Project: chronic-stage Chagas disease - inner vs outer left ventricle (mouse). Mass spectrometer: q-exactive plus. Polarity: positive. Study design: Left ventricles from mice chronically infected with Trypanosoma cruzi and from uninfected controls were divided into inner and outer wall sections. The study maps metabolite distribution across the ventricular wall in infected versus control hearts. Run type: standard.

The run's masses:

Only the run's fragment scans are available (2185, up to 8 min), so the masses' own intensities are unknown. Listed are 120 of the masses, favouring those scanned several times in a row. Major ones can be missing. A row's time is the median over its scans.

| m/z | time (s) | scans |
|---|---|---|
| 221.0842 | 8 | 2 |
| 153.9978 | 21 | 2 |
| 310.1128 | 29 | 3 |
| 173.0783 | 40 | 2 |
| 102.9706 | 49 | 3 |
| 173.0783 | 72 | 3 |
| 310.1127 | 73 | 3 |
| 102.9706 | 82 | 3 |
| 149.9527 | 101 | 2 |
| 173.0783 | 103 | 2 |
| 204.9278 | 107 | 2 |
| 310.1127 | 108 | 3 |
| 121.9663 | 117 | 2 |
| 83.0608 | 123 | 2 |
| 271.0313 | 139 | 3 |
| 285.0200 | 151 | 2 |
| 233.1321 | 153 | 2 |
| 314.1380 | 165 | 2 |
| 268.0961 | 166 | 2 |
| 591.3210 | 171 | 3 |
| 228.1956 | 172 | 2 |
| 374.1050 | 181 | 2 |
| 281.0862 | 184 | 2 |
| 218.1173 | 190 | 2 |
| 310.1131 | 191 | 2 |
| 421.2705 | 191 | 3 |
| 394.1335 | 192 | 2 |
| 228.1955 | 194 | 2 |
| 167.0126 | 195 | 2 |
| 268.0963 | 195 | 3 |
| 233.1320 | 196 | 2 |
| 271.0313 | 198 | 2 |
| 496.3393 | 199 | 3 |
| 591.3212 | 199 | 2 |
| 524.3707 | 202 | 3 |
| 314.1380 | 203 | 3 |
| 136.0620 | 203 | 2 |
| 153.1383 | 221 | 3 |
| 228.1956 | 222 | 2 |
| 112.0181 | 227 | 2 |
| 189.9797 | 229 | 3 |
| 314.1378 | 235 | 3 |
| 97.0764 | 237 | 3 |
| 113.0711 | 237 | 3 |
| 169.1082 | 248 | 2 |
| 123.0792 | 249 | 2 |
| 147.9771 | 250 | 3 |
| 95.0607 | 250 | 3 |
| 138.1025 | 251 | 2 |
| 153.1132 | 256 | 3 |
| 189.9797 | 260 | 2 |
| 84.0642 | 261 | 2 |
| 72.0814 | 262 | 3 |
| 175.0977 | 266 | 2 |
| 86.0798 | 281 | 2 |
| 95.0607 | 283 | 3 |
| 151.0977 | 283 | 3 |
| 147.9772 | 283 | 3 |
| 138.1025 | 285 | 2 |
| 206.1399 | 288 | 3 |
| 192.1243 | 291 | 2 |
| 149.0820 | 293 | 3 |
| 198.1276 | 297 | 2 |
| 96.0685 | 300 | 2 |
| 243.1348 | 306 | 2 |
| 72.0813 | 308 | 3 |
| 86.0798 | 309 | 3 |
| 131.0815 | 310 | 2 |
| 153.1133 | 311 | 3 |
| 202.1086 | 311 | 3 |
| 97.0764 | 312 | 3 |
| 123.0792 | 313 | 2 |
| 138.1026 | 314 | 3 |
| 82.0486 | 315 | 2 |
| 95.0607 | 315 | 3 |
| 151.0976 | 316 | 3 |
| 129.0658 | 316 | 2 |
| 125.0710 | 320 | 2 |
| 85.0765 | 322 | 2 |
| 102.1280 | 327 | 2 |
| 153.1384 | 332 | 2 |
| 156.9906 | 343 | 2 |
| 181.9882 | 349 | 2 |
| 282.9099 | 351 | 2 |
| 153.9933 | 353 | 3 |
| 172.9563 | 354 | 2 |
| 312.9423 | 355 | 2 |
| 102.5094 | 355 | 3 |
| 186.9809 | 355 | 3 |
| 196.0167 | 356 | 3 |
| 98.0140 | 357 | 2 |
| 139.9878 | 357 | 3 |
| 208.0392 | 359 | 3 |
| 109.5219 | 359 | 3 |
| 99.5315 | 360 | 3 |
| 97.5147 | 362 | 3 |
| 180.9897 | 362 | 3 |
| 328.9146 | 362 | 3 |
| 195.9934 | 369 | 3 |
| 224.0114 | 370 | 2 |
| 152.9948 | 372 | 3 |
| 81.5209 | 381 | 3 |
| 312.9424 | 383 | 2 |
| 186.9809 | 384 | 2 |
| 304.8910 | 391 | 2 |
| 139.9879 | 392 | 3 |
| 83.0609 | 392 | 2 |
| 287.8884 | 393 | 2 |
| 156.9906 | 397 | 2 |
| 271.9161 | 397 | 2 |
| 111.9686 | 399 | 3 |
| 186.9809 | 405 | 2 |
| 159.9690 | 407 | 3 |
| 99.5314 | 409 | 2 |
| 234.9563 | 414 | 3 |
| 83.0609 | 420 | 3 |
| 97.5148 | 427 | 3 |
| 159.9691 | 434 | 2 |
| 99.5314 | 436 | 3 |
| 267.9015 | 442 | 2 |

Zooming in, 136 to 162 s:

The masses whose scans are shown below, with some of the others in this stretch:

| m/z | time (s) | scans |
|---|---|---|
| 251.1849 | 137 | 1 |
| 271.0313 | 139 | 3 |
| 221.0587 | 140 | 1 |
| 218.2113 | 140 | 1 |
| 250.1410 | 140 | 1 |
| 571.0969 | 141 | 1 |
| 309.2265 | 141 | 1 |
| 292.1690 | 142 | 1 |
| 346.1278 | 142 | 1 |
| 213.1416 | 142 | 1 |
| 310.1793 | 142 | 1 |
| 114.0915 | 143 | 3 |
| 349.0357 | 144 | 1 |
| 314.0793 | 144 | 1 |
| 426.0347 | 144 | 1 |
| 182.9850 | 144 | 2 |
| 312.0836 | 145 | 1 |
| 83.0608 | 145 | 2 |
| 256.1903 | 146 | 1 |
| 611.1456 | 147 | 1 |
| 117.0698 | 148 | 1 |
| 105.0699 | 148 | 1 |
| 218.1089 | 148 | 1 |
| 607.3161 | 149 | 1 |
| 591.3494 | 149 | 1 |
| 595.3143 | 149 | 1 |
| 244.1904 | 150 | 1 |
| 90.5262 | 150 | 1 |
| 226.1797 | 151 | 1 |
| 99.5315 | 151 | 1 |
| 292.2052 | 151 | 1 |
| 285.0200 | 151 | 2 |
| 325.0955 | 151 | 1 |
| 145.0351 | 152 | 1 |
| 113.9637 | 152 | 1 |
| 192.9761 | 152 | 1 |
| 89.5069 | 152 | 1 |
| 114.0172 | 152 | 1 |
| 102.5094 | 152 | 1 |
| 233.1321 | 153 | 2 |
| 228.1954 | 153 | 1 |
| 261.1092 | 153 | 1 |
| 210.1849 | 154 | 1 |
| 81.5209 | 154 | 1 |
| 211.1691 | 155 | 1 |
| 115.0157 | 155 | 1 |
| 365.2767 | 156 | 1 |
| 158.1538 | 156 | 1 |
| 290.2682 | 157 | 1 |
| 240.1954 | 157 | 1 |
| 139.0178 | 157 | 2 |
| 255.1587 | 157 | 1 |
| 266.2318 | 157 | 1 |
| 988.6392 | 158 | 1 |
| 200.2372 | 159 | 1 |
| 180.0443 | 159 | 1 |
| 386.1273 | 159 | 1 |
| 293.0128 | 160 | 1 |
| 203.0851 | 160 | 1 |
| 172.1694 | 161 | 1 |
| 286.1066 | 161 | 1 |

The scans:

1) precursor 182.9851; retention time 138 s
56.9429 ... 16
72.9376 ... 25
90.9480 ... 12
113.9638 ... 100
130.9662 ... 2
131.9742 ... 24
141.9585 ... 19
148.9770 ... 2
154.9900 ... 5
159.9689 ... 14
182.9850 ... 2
Reads as inorganic or metal-containing ion. Estimated probability 0.80.

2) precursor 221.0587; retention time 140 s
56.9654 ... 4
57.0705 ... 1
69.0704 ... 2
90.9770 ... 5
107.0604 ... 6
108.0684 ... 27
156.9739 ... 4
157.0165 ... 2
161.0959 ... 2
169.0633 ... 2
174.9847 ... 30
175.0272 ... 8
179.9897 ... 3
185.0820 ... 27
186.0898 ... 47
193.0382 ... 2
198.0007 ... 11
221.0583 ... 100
Likely formula C10H9ClN4 ([M+H]+, ion C10H10ClN4+). This scan alone may not settle the call. Estimated probability 0.91.
Possible structures for C10H9ClN4 [M+H]+ (probability): 4-N-(6-chloropyridazin-3-yl)benzene-1,4-diamine, Nc1ccc(Nc2ccc(Cl)nn2)cc1 (26%); 4-N-(5-chloropyrimidin-2-yl)benzene-1,4-diamine, Nc1ccc(Nc2ncc(Cl)cn2)cc1 (4%); Nc1ccc(Nc2nccc(Cl)n2)cc1 (in silico) (3%); something else (67%)
Peak assignments: 107.0604 = C6H7N2+; 108.0684 = C6H8N2+•; 185.0820 = C10H9N4+ (loss of HCl); 186.0898 = C10H10N4+•; 221.0583 = C10H10ClN4+ precursor

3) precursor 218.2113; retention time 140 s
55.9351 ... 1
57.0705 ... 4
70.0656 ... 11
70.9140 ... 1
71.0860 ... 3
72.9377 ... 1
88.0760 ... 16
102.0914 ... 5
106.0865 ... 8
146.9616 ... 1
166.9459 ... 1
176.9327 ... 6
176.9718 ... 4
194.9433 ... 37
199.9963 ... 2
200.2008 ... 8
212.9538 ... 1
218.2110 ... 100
Best ion formula, uncertain: C12H28NO2+. The call may need more than this one scan. Estimated probability 0.83.
Peak assignments: 57.0705 = C4H9+; 71.0860 = C5H11+; 200.2008 = C12H26NO+ (loss of H2O); 218.2110 = C12H28NO2+ precursor

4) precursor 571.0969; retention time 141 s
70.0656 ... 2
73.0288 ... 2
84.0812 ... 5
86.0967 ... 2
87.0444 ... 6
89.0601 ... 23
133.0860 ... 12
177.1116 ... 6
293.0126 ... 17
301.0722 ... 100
Fragments with one fitting formula: 133.0860 C6H13O3+, 89.0601 C4H9O2+, 87.0444 C4H7O2+, 84.0812 C5H10N+. Possible markers: 89.0601 (polyethylene glycol unit).

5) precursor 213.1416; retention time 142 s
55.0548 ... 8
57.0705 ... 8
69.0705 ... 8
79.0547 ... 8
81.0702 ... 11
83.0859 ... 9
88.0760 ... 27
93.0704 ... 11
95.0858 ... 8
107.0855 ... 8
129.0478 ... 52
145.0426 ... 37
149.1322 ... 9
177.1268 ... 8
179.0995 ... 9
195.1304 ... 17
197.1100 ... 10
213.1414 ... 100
Best ion formula, uncertain: C11H21N2S+. Estimated probability 0.55.
Peak assignments: 55.0548 = C4H7+; 57.0705 = C4H9+; 69.0705 = C5H9+; 79.0547 = C6H7+; 81.0702 = C6H9+; 83.0859 = C6H11+; 93.0704 = C7H9+; 95.0858 = C7H11+; 107.0855 = C8H11+; 129.0478 = C5H9N2S+ (loss of C6H12); 149.1322 = C11H17+ (loss of H4N2S); 197.1100 = C10H17N2S+ (loss of CH4); 213.1414 = C11H21N2S+ precursor

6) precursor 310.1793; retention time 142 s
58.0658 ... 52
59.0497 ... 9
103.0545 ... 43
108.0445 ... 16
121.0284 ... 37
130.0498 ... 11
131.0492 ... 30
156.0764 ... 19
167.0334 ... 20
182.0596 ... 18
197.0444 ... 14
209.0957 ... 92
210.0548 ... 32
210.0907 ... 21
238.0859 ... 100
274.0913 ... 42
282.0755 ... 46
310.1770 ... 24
Best ion formula, uncertain: C20H24NO2+. Estimated probability 0.58.
Peak assignments: 58.0658 = C3H8N+; 59.0497 = C3H7O+; 103.0545 = C8H7+; 108.0445 = C6H6NO+; 121.0284 = C7H5O2+; 131.0492 = C9H7O+; 182.0596 = C12H8NO+; 209.0957 = C15H13O+; 210.0548 = C13H8NO2+; 210.0907 = C14H12NO+; 238.0859 = C15H12NO2+ (loss of C5H12); 310.1770 = C20H24NO2+ precursor

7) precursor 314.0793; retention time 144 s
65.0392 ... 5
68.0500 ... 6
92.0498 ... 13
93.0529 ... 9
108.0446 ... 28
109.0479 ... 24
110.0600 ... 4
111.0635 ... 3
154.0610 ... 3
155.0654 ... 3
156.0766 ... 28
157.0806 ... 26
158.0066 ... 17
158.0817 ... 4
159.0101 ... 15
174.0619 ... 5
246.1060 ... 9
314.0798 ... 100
Fragments with one fitting formula: 156.0766 C6H10N3O2+, 154.0610 C6H8N3O2+, 108.0446 C6H6NO+, 92.0498 C6H6N+, 68.0500 C4H6N+, 65.0392 C5H5+.

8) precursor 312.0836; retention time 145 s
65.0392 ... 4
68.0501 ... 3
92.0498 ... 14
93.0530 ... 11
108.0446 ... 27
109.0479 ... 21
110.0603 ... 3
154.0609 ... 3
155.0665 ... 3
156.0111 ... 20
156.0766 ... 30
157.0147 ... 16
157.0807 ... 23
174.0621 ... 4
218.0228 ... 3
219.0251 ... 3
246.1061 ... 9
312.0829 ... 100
Fragments with one fitting formula: 156.0766 C6H10N3O2+, 154.0609 C6H8N3O2+, 110.0603 C6H8NO+, 108.0446 C6H6NO+, 92.0498 C6H6N+, 68.0501 C4H6N+, 65.0392 C5H5+.

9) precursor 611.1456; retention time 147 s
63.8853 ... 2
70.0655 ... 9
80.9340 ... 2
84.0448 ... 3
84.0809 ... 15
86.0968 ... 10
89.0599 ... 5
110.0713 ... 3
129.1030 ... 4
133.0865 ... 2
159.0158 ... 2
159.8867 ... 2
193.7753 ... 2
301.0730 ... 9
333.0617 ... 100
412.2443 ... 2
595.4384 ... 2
Fragments with one fitting formula: 86.0968 C5H12N+, 84.0809 C5H10N+, 70.0655 C4H8N+. Possible markers: 84.0809 (lysine or pipecolate immonium).

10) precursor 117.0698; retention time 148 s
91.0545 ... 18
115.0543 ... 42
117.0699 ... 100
Composition C9H9+; not identified further.

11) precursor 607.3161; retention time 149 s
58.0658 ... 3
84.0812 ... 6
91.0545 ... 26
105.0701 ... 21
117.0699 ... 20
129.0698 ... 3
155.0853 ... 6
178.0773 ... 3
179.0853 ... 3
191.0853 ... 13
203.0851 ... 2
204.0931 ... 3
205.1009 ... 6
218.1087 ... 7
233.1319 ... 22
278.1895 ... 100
Formula candidates: C38H43N2O5+, score 0.15. Fragments with one fitting formula: 155.0853 C12H11+, 117.0699 C9H9+, 105.0701 C8H9+, 91.0545 C7H7+, 84.0812 C5H10N+. Possible markers: 91.0545 (benzyl or tropylium).

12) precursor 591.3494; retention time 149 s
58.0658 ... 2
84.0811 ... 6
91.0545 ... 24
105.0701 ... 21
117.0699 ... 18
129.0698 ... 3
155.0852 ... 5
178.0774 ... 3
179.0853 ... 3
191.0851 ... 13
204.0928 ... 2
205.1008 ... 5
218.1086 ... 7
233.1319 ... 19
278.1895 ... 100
Fragments with one fitting formula: 117.0699 C9H9+, 105.0701 C8H9+, 91.0545 C7H7+, 84.0811 C5H10N+. Possible markers: 91.0545 (benzyl or tropylium).

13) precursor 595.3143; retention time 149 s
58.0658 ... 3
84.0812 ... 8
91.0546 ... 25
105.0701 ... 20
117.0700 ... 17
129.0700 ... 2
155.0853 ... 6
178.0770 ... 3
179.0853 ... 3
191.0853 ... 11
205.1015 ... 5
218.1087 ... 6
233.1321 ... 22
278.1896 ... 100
Fragments with one fitting formula: 155.0853 C12H11+, 117.0700 C9H9+, 105.0701 C8H9+, 91.0546 C7H7+, 84.0812 C5H10N+. Possible markers: 91.0546 (benzyl or tropylium).

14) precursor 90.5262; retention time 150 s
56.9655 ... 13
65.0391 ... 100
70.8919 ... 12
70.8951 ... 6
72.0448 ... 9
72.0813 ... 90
Not annotated.

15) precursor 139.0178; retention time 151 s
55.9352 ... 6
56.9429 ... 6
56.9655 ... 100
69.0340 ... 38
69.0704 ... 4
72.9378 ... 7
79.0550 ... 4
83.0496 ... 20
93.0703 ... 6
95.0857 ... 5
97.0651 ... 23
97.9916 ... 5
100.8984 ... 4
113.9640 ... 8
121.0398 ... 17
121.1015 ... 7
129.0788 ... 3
Unknown.

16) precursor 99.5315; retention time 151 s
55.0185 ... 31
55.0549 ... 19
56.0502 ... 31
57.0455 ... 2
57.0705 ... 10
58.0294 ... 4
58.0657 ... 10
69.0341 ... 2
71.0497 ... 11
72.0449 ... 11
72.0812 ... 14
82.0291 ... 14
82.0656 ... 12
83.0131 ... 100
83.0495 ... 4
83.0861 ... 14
No annotation.

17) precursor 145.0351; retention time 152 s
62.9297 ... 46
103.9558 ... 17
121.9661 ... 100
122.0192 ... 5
Reads as inorganic or metal-containing ion. This scan alone may not settle the call. Estimated probability 0.78.

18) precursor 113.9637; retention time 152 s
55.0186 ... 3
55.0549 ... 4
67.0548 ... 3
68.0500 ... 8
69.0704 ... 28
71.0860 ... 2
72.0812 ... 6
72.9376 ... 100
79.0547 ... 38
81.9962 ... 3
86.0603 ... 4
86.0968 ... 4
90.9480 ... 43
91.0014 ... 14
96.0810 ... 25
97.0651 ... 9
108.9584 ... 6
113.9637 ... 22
Probably not a sample metabolite as such: iron adduct ion, FeC2H4NO+. Estimated probability 0.97.

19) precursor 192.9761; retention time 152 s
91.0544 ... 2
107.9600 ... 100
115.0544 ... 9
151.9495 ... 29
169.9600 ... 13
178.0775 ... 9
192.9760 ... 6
Reads as inorganic or metal-containing ion. Estimated probability 0.80.

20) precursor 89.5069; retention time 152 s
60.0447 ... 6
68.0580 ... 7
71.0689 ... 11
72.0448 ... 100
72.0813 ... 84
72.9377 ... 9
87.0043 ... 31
No confident match or formula.

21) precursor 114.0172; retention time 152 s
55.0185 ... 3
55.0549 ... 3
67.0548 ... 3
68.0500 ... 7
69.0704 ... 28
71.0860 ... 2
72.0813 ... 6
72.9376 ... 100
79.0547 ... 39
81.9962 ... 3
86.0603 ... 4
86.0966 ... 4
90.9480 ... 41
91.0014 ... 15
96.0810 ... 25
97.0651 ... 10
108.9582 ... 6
No confident match or formula.

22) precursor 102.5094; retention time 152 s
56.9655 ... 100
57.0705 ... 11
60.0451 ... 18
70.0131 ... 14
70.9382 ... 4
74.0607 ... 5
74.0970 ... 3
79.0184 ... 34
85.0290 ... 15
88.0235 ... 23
No confident match or formula.

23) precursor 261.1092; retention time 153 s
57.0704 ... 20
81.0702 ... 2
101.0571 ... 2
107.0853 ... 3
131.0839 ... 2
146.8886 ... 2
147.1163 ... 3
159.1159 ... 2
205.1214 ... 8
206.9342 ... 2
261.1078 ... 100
Fragments with one fitting formula: 107.0853 C8H11+, 81.0702 C6H9+, 57.0704 C4H9+.

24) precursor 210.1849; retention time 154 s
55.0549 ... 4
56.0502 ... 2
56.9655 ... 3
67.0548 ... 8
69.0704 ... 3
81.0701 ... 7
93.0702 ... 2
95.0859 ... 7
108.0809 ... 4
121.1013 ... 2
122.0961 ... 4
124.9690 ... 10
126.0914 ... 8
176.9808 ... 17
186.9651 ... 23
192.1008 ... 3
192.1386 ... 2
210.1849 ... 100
Best ion formula, uncertain: C13H24NO+.

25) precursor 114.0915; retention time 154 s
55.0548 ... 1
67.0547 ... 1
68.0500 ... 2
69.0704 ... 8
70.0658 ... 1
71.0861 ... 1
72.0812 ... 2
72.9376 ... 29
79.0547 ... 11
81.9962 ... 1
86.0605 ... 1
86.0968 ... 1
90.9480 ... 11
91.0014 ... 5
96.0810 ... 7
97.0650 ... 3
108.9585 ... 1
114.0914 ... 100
Likely formula C6H11NO ([M+H]+, ion C6H12NO+).

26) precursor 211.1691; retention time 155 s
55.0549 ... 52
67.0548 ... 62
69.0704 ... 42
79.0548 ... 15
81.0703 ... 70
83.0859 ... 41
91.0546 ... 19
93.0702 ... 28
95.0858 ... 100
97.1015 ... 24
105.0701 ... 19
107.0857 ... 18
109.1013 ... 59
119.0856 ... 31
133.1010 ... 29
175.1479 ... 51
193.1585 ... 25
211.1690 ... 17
Probably FA 13:1;O, C13H24O3, as [M+H-H2O]+. Estimated probability 0.74.
Peak assignments: 55.0549 = C4H7+; 67.0548 = C5H7+; 69.0704 = C5H9+; 79.0548 = C6H7+; 81.0703 = C6H9+; 83.0859 = C6H11+; 91.0546 = C7H7+; 93.0702 = C7H9+; 95.0858 = C7H11+; 97.1015 = C7H13+; 105.0701 = C8H9+; 107.0857 = C8H11+; 109.1013 = C8H13+; 133.1010 = C10H13+; 175.1479 = C13H19+ (loss of 2 H2O); 193.1585 = C13H21O+ (loss of H2O); 211.1690 = C13H23O2+ precursor

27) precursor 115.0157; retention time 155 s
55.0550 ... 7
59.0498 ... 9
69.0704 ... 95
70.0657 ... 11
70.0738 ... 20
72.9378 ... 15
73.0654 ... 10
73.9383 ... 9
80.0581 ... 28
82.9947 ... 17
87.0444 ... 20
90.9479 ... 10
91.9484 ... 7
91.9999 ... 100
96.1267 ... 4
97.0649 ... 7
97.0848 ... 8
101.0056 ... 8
Unassigned.

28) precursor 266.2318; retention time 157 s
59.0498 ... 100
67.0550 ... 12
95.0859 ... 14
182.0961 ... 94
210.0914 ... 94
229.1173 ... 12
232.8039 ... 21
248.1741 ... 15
Fragments with one fitting formula: 59.0498 C3H7O+.

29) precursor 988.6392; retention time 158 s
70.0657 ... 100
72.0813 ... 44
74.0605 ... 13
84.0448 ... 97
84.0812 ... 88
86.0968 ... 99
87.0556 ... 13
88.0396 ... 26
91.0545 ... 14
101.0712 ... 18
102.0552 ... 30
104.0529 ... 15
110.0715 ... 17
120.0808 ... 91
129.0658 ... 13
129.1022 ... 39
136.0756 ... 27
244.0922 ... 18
Fragments with one fitting formula: 129.0658 C5H9N2O2+, 120.0808 C8H10N+, 110.0715 C5H8N3+, 102.0552 C4H8NO2+, 101.0712 C4H9N2O+, 91.0545 C7H7+, 88.0396 C3H6NO2+, 87.0556 C3H7N2O+, 86.0968 C5H12N+, 84.0812 C5H10N+, 84.0448 C4H6NO+, 74.0605 C3H8NO+, 72.0813 C4H10N+, 70.0657 C4H8N+. Possible markers: 120.0808 (phenylalanine immonium), 110.0715 (histidine immonium), 86.0968 (leucine or isoleucine immonium).

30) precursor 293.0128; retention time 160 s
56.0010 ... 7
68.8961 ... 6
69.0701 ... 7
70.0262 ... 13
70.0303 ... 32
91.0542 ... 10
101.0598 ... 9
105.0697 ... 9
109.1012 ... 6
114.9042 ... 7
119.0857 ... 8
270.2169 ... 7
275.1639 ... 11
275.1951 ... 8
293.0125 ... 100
Composition C9H10N4NaO2S2+; not identified further. Another ion of the same compound would help confirm this.

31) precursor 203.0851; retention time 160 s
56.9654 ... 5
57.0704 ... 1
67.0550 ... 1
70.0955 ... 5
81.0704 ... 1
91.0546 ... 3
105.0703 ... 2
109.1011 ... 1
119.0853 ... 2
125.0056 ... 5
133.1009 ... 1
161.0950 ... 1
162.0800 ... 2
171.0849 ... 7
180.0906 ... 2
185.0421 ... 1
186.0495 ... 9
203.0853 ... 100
Fragments with one fitting formula: 109.1011 C8H13+, 81.0704 C6H9+, 67.0550 C5H7+, 57.0704 C4H9+.

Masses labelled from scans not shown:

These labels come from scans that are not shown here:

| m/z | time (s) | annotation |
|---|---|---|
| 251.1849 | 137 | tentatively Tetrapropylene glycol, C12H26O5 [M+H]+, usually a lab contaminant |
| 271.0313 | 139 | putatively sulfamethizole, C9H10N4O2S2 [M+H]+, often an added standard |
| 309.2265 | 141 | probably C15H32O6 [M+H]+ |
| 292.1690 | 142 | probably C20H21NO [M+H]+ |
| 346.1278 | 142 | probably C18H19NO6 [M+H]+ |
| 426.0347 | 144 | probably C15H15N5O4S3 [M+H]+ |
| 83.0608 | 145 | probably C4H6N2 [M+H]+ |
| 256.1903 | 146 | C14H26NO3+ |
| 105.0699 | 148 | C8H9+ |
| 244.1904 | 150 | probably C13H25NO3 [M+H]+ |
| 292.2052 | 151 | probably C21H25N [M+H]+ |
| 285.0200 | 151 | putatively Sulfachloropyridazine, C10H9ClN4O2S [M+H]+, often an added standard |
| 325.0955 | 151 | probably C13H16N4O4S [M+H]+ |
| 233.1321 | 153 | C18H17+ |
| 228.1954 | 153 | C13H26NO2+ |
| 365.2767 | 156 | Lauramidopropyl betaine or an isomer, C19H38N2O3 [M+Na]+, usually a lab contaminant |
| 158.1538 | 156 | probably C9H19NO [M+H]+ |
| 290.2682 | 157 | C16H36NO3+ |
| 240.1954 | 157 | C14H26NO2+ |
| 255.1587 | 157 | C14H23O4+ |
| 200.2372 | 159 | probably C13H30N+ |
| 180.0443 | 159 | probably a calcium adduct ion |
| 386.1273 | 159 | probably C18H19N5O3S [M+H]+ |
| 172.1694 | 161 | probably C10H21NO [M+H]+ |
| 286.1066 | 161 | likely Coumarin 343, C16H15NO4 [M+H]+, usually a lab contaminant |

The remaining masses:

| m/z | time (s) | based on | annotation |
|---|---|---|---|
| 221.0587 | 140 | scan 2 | probably C10H9ClN4 [M+H]+ |
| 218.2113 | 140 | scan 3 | tentatively C12H28NO2+ |
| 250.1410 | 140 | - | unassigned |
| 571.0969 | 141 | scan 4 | unassigned |
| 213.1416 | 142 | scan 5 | tentatively C11H21N2S+ |
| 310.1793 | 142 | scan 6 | tentatively C20H24NO2+ |
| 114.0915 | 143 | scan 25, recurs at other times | probably C6H11NO [M+H]+ (perhaps background, or a peak's tail) |
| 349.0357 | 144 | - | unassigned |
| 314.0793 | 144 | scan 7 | unassigned |
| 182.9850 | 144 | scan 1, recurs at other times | probably an inorganic or metal-containing ion (perhaps background, or a peak's tail) |
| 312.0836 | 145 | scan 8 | unassigned |
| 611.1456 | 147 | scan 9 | unassigned |
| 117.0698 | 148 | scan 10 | probably C9H9+ |
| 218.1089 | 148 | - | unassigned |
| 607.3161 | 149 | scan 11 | unassigned |
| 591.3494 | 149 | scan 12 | unassigned |
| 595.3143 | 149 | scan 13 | unassigned |
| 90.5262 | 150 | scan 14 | unassigned |
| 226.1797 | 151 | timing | probably [M+H-H2O]+ of the molecule that gives 244.1904 (C13H25NO3) |
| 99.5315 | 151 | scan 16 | unassigned |
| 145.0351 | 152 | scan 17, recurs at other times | probably an inorganic or metal-containing ion (perhaps background, or a peak's tail) |
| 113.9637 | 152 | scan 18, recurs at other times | probably an iron adduct ion (perhaps background, or a peak's tail) |
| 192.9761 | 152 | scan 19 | probably an inorganic or metal-containing ion |
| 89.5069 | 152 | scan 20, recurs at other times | unassigned (perhaps background, or a peak's tail) |
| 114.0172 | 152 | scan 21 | unassigned |
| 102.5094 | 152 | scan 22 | unassigned |
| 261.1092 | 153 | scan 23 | unassigned |
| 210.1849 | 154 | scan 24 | tentatively C13H24NO+ |
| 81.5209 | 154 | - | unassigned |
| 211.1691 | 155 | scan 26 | likely FA 13:1;O, C13H24O3 [M+H-H2O]+ |
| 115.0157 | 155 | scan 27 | unassigned |
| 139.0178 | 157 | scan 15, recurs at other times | unassigned (perhaps background, or a peak's tail) |
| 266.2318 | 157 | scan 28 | unassigned |
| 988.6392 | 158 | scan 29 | unassigned |
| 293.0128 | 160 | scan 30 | probably C9H10N4NaO2S2+ |
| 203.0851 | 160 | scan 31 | unassigned |

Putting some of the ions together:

- At 150 s, 2 masses probably come from one molecule, C13H25NO3: 244.1904 [M+H]+ and 226.1797 [M+H-H2O]+.